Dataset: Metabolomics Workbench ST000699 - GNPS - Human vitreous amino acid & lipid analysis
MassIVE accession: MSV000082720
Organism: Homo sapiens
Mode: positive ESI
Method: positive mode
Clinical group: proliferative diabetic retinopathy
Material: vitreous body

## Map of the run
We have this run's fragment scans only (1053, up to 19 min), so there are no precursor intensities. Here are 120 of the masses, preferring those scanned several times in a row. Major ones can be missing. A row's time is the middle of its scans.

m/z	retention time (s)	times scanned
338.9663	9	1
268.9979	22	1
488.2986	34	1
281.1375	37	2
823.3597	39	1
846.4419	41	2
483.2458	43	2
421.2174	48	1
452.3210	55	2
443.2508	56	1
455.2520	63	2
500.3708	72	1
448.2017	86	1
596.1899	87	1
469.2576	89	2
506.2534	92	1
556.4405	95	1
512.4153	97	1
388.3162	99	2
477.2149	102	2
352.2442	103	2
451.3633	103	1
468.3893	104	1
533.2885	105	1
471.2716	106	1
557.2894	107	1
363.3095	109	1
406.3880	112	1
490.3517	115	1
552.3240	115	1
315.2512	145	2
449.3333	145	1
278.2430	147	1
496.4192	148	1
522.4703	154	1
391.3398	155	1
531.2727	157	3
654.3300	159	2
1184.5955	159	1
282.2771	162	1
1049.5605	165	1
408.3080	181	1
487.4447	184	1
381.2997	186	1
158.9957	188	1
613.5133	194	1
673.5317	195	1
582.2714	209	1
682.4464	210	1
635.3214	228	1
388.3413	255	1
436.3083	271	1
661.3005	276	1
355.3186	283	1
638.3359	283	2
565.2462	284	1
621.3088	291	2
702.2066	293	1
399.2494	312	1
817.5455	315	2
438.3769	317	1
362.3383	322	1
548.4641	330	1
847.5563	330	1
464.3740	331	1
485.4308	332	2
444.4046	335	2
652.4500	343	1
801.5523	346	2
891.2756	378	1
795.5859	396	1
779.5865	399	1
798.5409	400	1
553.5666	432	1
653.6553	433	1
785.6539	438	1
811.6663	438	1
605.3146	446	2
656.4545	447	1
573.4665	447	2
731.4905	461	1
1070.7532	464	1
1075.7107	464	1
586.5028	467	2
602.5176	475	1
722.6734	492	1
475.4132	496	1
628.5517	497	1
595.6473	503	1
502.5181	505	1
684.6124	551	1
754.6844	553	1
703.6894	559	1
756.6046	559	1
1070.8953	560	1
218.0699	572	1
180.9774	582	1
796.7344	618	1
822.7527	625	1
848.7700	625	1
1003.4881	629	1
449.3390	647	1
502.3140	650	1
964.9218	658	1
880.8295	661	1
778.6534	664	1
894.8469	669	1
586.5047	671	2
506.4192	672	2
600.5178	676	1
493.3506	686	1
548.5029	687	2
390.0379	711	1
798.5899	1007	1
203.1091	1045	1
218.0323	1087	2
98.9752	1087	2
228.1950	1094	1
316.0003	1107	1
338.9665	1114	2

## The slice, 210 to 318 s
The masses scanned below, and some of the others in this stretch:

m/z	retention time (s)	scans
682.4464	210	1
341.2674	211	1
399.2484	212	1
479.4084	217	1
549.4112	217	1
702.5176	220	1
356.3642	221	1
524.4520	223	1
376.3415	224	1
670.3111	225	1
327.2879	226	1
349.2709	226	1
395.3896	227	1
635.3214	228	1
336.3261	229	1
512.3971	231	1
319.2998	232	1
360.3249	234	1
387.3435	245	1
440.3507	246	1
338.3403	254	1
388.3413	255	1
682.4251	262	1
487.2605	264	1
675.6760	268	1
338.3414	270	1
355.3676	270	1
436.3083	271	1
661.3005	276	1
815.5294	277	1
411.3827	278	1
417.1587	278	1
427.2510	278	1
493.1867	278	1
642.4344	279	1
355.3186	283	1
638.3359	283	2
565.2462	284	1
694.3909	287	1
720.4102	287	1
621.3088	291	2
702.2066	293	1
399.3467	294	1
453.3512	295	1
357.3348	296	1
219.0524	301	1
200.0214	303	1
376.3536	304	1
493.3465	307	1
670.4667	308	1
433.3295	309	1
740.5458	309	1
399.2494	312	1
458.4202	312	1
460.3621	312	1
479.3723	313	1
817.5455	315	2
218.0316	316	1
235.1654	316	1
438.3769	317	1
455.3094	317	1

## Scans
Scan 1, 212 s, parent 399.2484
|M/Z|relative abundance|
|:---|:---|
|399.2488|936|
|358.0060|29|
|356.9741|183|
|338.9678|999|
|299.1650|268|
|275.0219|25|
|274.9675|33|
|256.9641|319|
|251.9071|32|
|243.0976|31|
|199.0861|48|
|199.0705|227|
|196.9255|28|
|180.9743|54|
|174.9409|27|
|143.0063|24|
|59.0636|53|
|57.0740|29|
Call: Ion formula probably C18H40O7P+. Some main peaks are unassigned, so the spectrum may be mixed.

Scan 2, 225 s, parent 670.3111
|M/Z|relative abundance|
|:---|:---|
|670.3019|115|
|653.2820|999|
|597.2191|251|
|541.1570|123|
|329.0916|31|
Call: Formula candidates: C36H43F3N3O6+ 0.11. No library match.

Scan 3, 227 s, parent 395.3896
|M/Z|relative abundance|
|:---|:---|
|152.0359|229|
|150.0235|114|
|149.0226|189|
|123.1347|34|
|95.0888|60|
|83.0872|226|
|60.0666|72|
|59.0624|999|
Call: Ion formula probably C26H51O2+. A better scan would help confirm this.

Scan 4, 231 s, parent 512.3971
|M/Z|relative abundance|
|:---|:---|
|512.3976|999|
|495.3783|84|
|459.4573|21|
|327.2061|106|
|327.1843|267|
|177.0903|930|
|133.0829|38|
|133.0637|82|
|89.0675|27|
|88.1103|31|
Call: Ion formula probably C29H54NO6+. A better scan would help confirm this.
Peak assignments: 512.3976 C29H54NO6+ precursor; 327.2061 C17H29NO5+•; 177.0903 C11H13O2+

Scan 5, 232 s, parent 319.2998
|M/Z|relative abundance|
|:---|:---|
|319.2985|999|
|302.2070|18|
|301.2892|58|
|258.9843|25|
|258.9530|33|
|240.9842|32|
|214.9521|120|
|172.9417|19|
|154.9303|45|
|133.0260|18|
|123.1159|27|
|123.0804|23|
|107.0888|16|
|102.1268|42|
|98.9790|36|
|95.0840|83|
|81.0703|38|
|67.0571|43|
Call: Ion formula probably C22H39O+.

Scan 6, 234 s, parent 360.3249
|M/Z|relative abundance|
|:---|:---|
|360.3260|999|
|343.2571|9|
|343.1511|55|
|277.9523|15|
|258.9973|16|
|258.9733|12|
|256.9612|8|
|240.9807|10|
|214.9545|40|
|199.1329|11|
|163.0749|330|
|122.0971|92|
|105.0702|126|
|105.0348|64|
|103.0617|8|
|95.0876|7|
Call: Composition C24H42NO+; not identified further.

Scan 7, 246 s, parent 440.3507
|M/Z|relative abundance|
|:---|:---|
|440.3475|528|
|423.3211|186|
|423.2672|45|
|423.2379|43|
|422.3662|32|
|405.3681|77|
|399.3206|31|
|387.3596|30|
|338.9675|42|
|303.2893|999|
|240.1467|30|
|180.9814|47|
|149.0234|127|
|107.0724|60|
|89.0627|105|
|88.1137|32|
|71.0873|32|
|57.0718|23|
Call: Formula candidates: C24H46N3O4+ 0.26. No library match.

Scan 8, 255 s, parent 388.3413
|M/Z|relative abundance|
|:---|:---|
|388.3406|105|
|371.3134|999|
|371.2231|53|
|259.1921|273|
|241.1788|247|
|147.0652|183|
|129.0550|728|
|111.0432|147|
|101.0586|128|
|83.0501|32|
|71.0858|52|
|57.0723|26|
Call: Composition C22H46NO4+; not identified further.
Peak assignments: 388.3406 C22H46NO4+ precursor; 371.3134 C22H43O4+; 259.1921 C14H27O4+; 147.0652 C6H11O4+; 129.0550 C6H9O3+; 111.0432 C6H7O2+; 71.0858 C5H11+

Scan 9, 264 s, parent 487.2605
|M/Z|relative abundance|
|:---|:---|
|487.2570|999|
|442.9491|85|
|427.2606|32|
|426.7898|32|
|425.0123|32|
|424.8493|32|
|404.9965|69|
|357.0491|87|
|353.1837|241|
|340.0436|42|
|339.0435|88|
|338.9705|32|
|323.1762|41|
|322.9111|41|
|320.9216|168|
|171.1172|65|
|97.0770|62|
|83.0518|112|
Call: Small ions: 171.1172 C13H15+, 97.0770 C5H9N2+. No confident formula. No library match.

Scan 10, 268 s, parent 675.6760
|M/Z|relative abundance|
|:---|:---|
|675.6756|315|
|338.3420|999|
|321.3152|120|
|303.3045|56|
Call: Composition C44H87N2O2+; not identified further. Class: Fatty Acyls.
Peak assignments: 675.6756 C44H87N2O2+ precursor; 338.3420 C22H44NO+; 321.3152 C22H41O+; 303.3045 C22H39+

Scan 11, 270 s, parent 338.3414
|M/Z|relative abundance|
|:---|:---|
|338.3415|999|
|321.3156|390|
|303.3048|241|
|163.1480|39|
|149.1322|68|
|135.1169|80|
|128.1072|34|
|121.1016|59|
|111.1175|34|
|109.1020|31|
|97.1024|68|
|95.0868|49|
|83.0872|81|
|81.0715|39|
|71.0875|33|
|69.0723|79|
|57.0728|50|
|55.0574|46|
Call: Composition C22H44NO+; not identified further. Class: Fatty Acyls.
Peak assignments: 338.3415 C22H44NO+ precursor; 321.3156 C22H41O+; 303.3048 C22H39+; 163.1480 C12H19+; 149.1322 C11H17+; 135.1169 C10H15+; 128.1072 C7H14NO+; 121.1016 C9H13+; 111.1175 C8H15+; 109.1020 C8H13+; 97.1024 C7H13+; 95.0868 C7H11+

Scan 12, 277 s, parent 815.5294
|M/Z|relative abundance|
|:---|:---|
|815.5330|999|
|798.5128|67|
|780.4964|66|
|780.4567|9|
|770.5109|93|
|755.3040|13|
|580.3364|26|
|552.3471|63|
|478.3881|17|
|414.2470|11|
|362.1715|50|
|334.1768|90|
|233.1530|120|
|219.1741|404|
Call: Precursor loses H2O + NH3 to 780.4964, CH3NO to 770.5109. No confident formula. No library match.

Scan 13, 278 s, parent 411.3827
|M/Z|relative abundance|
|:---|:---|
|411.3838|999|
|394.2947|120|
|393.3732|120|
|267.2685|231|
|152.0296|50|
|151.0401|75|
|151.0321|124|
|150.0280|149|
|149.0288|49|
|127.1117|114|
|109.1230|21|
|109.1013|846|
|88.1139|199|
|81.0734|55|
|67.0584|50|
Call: Composition C26H51O3+; not identified further. Class: Fatty Acyls.
Peak assignments: 411.3838 C26H51O3+ precursor; 393.3732 C26H49O2+; 267.2685 C18H35O+; 127.1117 C8H15O+; 109.1013 C8H13+

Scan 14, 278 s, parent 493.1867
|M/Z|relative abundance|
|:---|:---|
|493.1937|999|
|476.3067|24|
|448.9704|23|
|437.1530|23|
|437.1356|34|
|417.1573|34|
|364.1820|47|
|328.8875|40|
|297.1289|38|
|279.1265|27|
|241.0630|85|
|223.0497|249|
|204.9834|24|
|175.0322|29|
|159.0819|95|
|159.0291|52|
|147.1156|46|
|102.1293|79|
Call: Ion formula probably C25H35O6P2+. A better scan would help confirm this.

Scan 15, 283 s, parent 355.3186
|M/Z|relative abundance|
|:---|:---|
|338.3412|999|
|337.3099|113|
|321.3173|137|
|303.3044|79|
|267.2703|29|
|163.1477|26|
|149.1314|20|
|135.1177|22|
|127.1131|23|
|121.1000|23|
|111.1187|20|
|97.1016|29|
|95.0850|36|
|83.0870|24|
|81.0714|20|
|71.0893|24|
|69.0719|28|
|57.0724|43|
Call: Ion formula probably C22H43O3+. Some main peaks are unassigned, so the spectrum may be mixed.

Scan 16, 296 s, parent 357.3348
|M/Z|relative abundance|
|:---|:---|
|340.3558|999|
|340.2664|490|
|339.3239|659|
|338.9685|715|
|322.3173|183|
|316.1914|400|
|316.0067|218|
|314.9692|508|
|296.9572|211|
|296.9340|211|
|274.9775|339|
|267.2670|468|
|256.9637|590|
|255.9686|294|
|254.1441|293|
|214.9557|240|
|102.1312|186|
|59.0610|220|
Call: Ion formula probably C22H45O3+. A better scan would help confirm this.

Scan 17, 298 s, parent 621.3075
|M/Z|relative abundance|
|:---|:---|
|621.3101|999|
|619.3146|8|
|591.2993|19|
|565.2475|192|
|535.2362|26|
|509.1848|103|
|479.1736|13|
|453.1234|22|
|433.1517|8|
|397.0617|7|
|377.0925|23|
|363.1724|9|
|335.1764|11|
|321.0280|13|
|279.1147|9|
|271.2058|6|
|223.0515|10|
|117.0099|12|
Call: Ion formula probably C33H51O7P2+.
Structure candidates for C33H50O7P2 [M+H]+, most likely first: CC(C)(C)c1ccc(OP2OCC3(CO2)COP(=O)(Oc2ccc(C(C)(C)C)cc2C(C)(C)C)OC3)c(C(C)(C)C)c1 39%; something else 61%
Peak assignments: 621.3101 C33H51O7P2+ precursor; 591.2993 C32H49O6P2+; 565.2475 C29H43O7P2+; 535.2362 C28H41O6P2+; 509.1848 C25H35O7P2+; 479.1736 C24H33O6P2+; 453.1234 C21H27O7P2+; 433.1517 C19H31O7P2+; 377.0925 C15H23O7P2+; 321.0280 C11H15O7P2+; 279.1147 C15H20O3P+; 223.0515 C11H12O3P+

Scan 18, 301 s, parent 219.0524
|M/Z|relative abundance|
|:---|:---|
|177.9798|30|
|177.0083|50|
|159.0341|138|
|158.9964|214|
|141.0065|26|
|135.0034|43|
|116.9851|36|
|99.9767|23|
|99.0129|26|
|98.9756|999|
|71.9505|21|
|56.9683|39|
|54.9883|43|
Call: Reads as metal adduct ion.

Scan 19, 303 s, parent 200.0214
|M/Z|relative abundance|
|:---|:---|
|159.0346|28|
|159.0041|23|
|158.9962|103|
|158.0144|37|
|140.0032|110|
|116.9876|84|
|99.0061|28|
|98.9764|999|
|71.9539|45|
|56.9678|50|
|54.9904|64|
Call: Probably not a sample metabolite as such: calcium adduct ion, CaC6H10NO4+.

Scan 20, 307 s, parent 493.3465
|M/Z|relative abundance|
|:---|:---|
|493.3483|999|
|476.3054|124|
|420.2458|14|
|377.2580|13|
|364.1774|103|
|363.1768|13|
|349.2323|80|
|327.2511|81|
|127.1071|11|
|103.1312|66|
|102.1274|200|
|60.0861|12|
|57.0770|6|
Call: Composition C27H50NaO6+; not identified further. A better scan would help confirm this.

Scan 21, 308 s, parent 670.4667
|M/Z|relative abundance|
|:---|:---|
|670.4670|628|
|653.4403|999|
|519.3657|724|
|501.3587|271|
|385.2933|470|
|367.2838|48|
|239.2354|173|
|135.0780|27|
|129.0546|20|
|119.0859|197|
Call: Ion formula probably C40H64NO7+.
Peak assignments: 670.4670 C40H64NO7+ precursor; 653.4403 C40H61O7+; 519.3657 C31H51O6+; 501.3587 C31H49O5+; 385.2933 C22H41O5+; 367.2838 C22H39O4+; 119.0859 C9H11+

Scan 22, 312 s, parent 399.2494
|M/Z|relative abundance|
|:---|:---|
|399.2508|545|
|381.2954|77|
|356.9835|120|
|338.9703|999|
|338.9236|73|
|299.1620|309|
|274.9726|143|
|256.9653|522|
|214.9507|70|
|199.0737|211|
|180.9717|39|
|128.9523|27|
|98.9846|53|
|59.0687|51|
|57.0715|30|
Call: Ion formula probably C18H40O7P+. Some main peaks are unassigned, so the spectrum may be mixed.

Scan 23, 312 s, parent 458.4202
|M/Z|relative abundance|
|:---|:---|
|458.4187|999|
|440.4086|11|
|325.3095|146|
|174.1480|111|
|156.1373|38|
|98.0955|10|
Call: C27H56NO4+; most likely C27H55NO4 as [M+H]+. No structure assigned. Class: Fatty Acyls.
Structure candidates for C27H55NO4 [M+H]+, most likely first: CCCCCCCCCCCCCCCCCC(=O)OC(C)CN(CC(C)O)CC(C)O (in silico) 10%; something else 90%
Peak assignments: 458.4187 C27H56NO4+ precursor; 440.4086 C27H54NO3+; 325.3095 C21H41O2+; 174.1480 C9H20NO2+; 156.1373 C9H18NO+; 98.0955 C6H12N+

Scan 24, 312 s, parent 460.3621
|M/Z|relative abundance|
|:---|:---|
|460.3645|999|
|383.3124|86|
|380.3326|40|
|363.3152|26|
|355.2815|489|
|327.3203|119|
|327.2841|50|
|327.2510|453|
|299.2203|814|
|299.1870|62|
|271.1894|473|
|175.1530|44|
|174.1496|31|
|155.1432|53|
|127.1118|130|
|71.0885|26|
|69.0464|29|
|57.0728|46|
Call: Ion formula probably C23H51NNaO6+. This ion alone may not settle the call.
Peak assignments: 460.3645 C23H51NNaO6+ precursor; 383.3124 C21H44NaO4+; 355.2815 C19H40NaO4+; 327.2510 C17H36NaO4+; 299.2203 C15H32NaO4+; 271.1894 C13H28NaO4+; 155.1432 C10H19O+; 127.1118 C8H15O+

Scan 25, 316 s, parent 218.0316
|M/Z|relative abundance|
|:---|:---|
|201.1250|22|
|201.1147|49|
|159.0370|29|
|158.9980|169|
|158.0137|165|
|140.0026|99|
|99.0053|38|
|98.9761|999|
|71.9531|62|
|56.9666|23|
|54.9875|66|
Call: Probably not a sample metabolite as such: calcium adduct ion, CaC6H12NO5+.

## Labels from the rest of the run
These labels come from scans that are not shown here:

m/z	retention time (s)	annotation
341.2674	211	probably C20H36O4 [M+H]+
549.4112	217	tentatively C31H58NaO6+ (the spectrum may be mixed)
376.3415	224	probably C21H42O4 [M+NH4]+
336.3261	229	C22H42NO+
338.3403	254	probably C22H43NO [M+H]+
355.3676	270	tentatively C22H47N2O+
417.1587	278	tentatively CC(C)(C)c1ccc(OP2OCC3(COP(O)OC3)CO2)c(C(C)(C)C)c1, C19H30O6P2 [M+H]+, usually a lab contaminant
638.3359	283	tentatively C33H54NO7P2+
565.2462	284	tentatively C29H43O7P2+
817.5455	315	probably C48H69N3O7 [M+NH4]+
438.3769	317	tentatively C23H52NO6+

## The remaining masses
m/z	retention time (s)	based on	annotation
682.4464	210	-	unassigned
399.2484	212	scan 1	tentatively C18H40O7P+ (the spectrum may be mixed)
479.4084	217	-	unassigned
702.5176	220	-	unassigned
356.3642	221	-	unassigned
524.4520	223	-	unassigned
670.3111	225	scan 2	unassigned
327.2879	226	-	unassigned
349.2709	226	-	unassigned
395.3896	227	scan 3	tentatively C26H51O2+
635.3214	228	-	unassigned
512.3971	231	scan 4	tentatively C29H54NO6+
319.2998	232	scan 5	tentatively C22H39O+
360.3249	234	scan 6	probably C24H42NO+
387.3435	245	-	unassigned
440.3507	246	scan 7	unassigned
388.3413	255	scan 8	C22H46NO4+
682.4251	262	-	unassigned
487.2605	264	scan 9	unassigned
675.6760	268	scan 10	C44H87N2O2+
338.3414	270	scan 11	C22H44NO+
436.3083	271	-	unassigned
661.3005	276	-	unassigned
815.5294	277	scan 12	unassigned
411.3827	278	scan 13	C26H51O3+
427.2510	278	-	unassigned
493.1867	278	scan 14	tentatively C25H35O6P2+
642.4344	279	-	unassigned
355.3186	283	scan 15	tentatively C22H43O3+ (the spectrum may be mixed)
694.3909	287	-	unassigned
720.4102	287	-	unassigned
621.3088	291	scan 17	tentatively C33H51O7P2+
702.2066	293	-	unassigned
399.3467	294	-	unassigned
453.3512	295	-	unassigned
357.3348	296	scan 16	tentatively C22H45O3+
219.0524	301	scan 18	probably a metal adduct ion
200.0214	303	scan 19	probably a calcium adduct ion
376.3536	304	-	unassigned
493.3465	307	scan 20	probably C27H50NaO6+
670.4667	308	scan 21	tentatively C40H64NO7+
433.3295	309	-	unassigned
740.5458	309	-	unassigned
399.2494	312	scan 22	tentatively C18H40O7P+ (the spectrum may be mixed)
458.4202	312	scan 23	probably C27H55NO4 [M+H]+
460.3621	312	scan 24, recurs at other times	tentatively C23H51NNaO6+ (perhaps background, or a peak's tail)
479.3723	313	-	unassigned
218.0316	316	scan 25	probably a calcium adduct ion
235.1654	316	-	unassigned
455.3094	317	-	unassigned